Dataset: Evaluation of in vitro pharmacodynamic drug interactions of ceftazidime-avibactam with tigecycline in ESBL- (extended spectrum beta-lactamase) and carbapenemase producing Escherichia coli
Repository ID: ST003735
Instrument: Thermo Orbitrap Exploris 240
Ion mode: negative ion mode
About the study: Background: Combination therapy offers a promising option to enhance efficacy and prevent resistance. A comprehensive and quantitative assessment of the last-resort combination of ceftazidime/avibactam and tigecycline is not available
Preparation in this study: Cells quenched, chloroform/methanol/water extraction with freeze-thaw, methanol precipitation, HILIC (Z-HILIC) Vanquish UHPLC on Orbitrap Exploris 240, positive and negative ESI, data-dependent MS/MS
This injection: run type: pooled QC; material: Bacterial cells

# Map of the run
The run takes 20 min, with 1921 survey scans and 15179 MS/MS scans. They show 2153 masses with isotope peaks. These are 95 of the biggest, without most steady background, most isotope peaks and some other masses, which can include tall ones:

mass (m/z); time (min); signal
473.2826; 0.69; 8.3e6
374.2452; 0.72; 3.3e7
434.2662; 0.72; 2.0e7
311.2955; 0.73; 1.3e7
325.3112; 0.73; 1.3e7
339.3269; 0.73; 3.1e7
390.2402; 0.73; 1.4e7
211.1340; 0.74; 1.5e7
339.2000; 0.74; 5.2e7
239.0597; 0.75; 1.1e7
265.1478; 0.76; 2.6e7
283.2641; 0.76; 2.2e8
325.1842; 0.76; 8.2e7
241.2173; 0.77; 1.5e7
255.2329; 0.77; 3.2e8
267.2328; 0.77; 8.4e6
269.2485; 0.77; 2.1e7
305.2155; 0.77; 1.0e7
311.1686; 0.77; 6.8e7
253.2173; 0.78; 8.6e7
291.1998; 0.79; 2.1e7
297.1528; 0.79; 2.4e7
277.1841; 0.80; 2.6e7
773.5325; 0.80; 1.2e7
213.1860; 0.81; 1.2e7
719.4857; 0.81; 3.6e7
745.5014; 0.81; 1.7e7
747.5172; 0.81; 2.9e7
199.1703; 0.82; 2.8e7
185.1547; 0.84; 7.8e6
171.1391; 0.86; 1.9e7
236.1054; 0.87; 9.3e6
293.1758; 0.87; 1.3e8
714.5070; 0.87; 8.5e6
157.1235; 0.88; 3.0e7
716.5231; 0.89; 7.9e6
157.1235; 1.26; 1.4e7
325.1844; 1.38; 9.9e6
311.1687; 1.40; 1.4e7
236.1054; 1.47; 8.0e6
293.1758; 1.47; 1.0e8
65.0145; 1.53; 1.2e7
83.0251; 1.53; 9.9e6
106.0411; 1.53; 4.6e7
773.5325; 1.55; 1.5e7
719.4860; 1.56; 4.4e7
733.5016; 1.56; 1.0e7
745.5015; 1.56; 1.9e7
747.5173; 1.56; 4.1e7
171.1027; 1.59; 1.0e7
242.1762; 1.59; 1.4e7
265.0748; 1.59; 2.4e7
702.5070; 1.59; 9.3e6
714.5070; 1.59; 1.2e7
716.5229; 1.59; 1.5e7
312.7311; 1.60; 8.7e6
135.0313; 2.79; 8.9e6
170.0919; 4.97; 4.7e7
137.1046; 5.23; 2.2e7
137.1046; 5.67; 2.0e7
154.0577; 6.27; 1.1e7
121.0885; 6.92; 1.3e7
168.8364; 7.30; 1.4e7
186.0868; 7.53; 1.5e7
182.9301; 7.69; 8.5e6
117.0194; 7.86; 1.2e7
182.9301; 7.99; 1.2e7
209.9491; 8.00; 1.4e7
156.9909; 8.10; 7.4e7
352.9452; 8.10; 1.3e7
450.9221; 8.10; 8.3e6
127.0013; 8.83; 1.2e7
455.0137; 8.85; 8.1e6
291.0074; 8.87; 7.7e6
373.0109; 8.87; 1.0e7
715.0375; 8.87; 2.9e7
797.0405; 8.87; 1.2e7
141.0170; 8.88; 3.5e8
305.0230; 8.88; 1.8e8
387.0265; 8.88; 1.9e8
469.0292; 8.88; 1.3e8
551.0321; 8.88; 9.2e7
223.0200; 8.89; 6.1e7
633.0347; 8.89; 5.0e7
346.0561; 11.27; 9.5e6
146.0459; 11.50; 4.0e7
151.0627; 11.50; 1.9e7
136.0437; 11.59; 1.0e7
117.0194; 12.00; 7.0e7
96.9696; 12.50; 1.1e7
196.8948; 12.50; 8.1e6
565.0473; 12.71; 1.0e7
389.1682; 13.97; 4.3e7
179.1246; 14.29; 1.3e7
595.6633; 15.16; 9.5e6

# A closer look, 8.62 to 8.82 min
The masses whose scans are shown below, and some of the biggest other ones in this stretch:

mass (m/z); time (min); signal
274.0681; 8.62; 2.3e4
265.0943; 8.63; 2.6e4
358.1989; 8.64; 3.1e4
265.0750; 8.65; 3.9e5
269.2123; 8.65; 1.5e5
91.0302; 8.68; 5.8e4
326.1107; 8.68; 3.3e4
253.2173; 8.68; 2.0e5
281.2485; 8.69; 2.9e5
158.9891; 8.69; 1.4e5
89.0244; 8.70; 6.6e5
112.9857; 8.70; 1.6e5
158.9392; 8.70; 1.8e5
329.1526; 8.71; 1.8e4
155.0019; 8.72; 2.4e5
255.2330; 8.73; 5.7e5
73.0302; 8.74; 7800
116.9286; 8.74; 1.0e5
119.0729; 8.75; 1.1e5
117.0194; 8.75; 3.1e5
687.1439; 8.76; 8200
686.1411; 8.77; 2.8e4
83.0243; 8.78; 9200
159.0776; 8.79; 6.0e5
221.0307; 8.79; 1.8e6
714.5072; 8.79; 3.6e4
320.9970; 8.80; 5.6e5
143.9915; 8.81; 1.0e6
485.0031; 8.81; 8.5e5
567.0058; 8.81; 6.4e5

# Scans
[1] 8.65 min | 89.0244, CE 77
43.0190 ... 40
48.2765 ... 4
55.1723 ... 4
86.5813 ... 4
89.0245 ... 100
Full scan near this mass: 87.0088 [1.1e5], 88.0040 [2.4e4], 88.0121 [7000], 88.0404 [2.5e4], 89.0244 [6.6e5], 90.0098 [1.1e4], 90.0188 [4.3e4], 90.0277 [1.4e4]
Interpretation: Composition C3H5O3-; not identified further. A better scan would help confirm this. (p = 0.97).
Fragment ions: 43.0190 C2H3O- (loss of CH2O2); 89.0245 C3H5O3- (precursor)

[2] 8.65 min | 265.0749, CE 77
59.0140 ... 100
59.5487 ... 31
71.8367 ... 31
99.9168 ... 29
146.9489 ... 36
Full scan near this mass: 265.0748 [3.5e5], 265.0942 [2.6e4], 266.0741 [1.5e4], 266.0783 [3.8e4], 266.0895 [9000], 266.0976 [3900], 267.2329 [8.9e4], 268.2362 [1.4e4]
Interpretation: Best ion formula, uncertain: C10H17O6S-. A better scan would help confirm this. Much of the strong signal is not assigned to this ion.

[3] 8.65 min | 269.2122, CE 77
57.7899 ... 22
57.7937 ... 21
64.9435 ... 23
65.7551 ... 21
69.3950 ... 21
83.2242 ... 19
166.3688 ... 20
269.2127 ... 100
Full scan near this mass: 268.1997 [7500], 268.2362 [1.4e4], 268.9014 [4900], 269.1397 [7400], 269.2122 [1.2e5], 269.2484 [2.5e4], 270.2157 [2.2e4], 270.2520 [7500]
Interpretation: Best ion formula, uncertain: C16H29O3-. A better scan would help confirm this. Much of the strong signal is not assigned to this ion.

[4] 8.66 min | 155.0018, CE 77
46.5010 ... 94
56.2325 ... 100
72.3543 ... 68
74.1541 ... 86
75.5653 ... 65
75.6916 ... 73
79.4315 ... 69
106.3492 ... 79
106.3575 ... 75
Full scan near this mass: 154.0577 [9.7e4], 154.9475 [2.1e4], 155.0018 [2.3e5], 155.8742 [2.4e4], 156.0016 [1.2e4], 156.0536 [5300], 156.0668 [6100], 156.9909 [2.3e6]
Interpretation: Best ion formula, uncertain: C3H7O5S-. A better scan would help confirm this. Much of the strong signal is not assigned to this ion.

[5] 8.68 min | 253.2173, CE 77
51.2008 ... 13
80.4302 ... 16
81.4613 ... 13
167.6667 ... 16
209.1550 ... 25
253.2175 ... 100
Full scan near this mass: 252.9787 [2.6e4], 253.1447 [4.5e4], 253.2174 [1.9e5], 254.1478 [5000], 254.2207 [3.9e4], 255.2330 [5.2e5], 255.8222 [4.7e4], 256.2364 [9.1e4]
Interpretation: Composition C16H29O2-; not identified further. A better scan would help confirm this.

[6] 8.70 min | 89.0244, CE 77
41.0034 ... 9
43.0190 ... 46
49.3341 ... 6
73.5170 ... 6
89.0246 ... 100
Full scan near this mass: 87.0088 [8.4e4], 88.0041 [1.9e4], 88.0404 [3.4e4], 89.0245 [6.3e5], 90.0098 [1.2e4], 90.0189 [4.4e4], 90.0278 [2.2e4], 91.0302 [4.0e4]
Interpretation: Composition C3H5O3-; not identified further. (p = 1.00).
Fragment ions: 41.0034 C2HO- (loss of CH4O2); 43.0190 C2H3O- (loss of CH2O2); 89.0246 C3H5O3- (precursor)

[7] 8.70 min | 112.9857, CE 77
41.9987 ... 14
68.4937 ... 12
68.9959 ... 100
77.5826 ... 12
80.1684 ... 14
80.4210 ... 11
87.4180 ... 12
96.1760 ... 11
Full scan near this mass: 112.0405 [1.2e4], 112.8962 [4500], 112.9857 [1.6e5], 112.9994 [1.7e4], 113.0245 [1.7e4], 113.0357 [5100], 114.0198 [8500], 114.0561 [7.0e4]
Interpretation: [M-H]- of C2HF3O2; best candidate, uncertain: Trifluoroacetic acid, O=C(O)C(F)(F)F. (p = 0.52). Likely class: Carboxylic acids and derivatives.
Fragment ions: 68.9959 CF3- (loss of CO2)
Possible structures for C2HF3O2 [M-H]- (probability): Trifluoroacetic acid, O=C(O)C(F)(F)F, p=0.52; none of these, p=0.48

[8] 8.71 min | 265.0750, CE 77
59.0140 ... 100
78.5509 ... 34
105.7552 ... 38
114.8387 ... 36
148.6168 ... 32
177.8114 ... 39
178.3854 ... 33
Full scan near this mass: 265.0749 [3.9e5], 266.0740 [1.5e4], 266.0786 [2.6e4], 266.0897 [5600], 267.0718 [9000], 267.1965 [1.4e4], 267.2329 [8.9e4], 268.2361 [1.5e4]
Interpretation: Best ion formula, uncertain: C10H17O6S-. A better scan would help confirm this. Much of the strong signal is not assigned to this ion.

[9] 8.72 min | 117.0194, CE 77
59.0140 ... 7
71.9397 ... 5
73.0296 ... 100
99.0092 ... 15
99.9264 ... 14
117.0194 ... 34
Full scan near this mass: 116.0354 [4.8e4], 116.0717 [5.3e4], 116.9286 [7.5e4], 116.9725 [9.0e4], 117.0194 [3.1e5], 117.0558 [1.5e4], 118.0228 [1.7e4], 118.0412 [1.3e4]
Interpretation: Ion C4H5O4-, likely [M-H]- of C4H6O4; structure open. (p = 0.97).
Fragment ions: 59.0140 C2H3O2- (loss of C2H2O2); 73.0296 C3H5O2- (loss of CO2); 99.0092 C4H3O3- (loss of H2O); 117.0194 C4H5O4- (precursor)
Possible structures for C4H6O4 [M-H]- (probability): Succinic acid, O=C(O)CCC(=O)O, p=0.37; none of these, p=0.63

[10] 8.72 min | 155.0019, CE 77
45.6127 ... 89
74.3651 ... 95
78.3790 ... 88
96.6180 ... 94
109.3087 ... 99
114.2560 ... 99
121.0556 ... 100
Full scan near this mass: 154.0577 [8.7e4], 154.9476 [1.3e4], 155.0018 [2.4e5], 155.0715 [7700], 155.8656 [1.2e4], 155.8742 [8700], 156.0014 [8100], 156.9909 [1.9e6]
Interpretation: Best ion formula, uncertain: C3H7O5S-. A better scan would help confirm this. Much of the strong signal is not assigned to this ion.

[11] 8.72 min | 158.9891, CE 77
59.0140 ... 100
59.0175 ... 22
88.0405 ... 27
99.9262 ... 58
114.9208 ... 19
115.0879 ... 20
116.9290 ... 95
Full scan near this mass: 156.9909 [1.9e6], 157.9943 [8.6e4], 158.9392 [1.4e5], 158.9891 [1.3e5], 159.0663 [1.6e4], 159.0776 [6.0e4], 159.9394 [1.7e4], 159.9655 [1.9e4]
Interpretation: Formula: undetermined. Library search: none. The spectrum may be mixed.

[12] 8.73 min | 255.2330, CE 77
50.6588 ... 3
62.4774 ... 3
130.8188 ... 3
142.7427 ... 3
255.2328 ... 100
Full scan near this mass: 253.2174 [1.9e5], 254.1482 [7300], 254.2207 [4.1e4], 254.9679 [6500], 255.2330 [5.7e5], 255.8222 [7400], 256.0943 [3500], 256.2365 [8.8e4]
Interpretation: Composition C16H31O2-; not identified further. A better scan would help confirm this.

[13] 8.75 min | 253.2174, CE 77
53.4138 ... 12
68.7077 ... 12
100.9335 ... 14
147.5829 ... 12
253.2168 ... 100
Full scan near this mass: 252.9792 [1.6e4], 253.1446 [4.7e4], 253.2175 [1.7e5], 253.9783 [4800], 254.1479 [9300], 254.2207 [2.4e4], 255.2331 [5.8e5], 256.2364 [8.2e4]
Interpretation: Composition C16H29O2-; not identified further. A better scan would help confirm this.

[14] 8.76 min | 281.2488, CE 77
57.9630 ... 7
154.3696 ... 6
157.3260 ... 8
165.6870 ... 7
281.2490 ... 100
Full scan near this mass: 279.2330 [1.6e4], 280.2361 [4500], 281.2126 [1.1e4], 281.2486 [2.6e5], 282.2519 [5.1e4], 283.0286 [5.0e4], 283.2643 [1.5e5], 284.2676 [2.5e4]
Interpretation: Composition C18H33O2-; not identified further. A better scan would help confirm this.

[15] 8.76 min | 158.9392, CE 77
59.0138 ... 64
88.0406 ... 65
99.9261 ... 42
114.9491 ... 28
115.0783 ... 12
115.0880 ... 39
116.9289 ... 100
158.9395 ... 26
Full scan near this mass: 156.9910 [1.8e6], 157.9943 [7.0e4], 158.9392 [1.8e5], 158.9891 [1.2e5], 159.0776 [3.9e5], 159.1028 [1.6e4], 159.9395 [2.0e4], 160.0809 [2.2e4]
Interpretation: Likely inorganic or metal-containing ion. A better scan would help confirm this. (p = 0.78) The spectrum may be mixed.

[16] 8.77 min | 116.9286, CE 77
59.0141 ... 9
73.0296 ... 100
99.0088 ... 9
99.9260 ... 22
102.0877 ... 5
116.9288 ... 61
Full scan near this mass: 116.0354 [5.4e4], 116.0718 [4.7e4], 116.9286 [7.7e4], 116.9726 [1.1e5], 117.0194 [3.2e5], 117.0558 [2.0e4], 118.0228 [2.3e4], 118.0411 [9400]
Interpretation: Formula: undetermined. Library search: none. The spectrum may be mixed.

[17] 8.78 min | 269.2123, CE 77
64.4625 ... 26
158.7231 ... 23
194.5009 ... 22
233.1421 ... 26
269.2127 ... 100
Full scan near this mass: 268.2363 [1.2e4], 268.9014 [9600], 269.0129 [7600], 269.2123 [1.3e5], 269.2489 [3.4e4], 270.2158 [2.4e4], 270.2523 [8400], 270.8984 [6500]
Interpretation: Best ion formula, uncertain: C16H29O3-. A better scan would help confirm this.

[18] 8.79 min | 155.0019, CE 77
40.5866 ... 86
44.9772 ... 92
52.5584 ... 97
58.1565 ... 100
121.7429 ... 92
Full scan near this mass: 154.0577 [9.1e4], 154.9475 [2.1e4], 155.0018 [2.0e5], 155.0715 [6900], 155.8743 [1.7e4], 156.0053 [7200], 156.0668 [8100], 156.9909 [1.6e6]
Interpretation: Best ion formula, uncertain: C3H7O5S-. A better scan would help confirm this. Much of the strong signal is not assigned to this ion.

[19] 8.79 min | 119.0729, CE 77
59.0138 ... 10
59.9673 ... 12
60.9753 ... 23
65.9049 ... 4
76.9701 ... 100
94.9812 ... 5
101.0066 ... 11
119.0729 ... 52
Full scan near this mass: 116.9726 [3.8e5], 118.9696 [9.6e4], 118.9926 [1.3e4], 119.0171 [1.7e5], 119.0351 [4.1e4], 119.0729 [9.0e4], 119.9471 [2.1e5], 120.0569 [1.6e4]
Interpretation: Likely inorganic or metal-containing ion. (p = 0.80) The spectrum may be mixed.

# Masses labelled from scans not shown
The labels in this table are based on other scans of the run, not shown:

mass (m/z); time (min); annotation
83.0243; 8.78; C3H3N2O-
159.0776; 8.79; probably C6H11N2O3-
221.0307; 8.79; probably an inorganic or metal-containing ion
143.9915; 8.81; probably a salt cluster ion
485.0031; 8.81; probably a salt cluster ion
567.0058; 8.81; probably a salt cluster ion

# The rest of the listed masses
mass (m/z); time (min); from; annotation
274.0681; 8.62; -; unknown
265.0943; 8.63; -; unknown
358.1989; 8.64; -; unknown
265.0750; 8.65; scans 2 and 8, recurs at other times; tentatively C10H17O6S- (the spectrum may be mixed) (perhaps background, or a peak's tail)
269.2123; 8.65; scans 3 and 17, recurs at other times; tentatively C16H29O3- (the spectrum may be mixed) (perhaps background, or a peak's tail)
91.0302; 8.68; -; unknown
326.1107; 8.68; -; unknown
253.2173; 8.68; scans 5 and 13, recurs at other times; probably C16H29O2- (perhaps background, or a peak's tail)
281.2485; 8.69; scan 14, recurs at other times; probably C18H33O2- (perhaps background, or a peak's tail)
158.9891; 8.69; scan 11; unknown
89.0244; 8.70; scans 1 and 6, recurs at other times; probably C3H5O3- (perhaps background, or a peak's tail)
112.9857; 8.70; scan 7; tentatively Trifluoroacetic acid, C2HF3O2 [M-H]-, usually a lab contaminant
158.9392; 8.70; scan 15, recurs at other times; probably an inorganic or metal-containing ion (perhaps background, or a peak's tail)
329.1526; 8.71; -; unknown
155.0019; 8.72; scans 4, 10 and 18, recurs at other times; tentatively C3H7O5S- (the spectrum may be mixed) (perhaps background, or a peak's tail)
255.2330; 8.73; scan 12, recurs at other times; probably C16H31O2- (perhaps background, or a peak's tail)
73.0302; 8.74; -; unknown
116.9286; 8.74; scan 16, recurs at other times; unknown (perhaps background, or a peak's tail)
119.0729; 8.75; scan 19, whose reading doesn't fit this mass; unknown
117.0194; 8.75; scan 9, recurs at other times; probably C4H6O4 [M-H]- (perhaps background, or a peak's tail)
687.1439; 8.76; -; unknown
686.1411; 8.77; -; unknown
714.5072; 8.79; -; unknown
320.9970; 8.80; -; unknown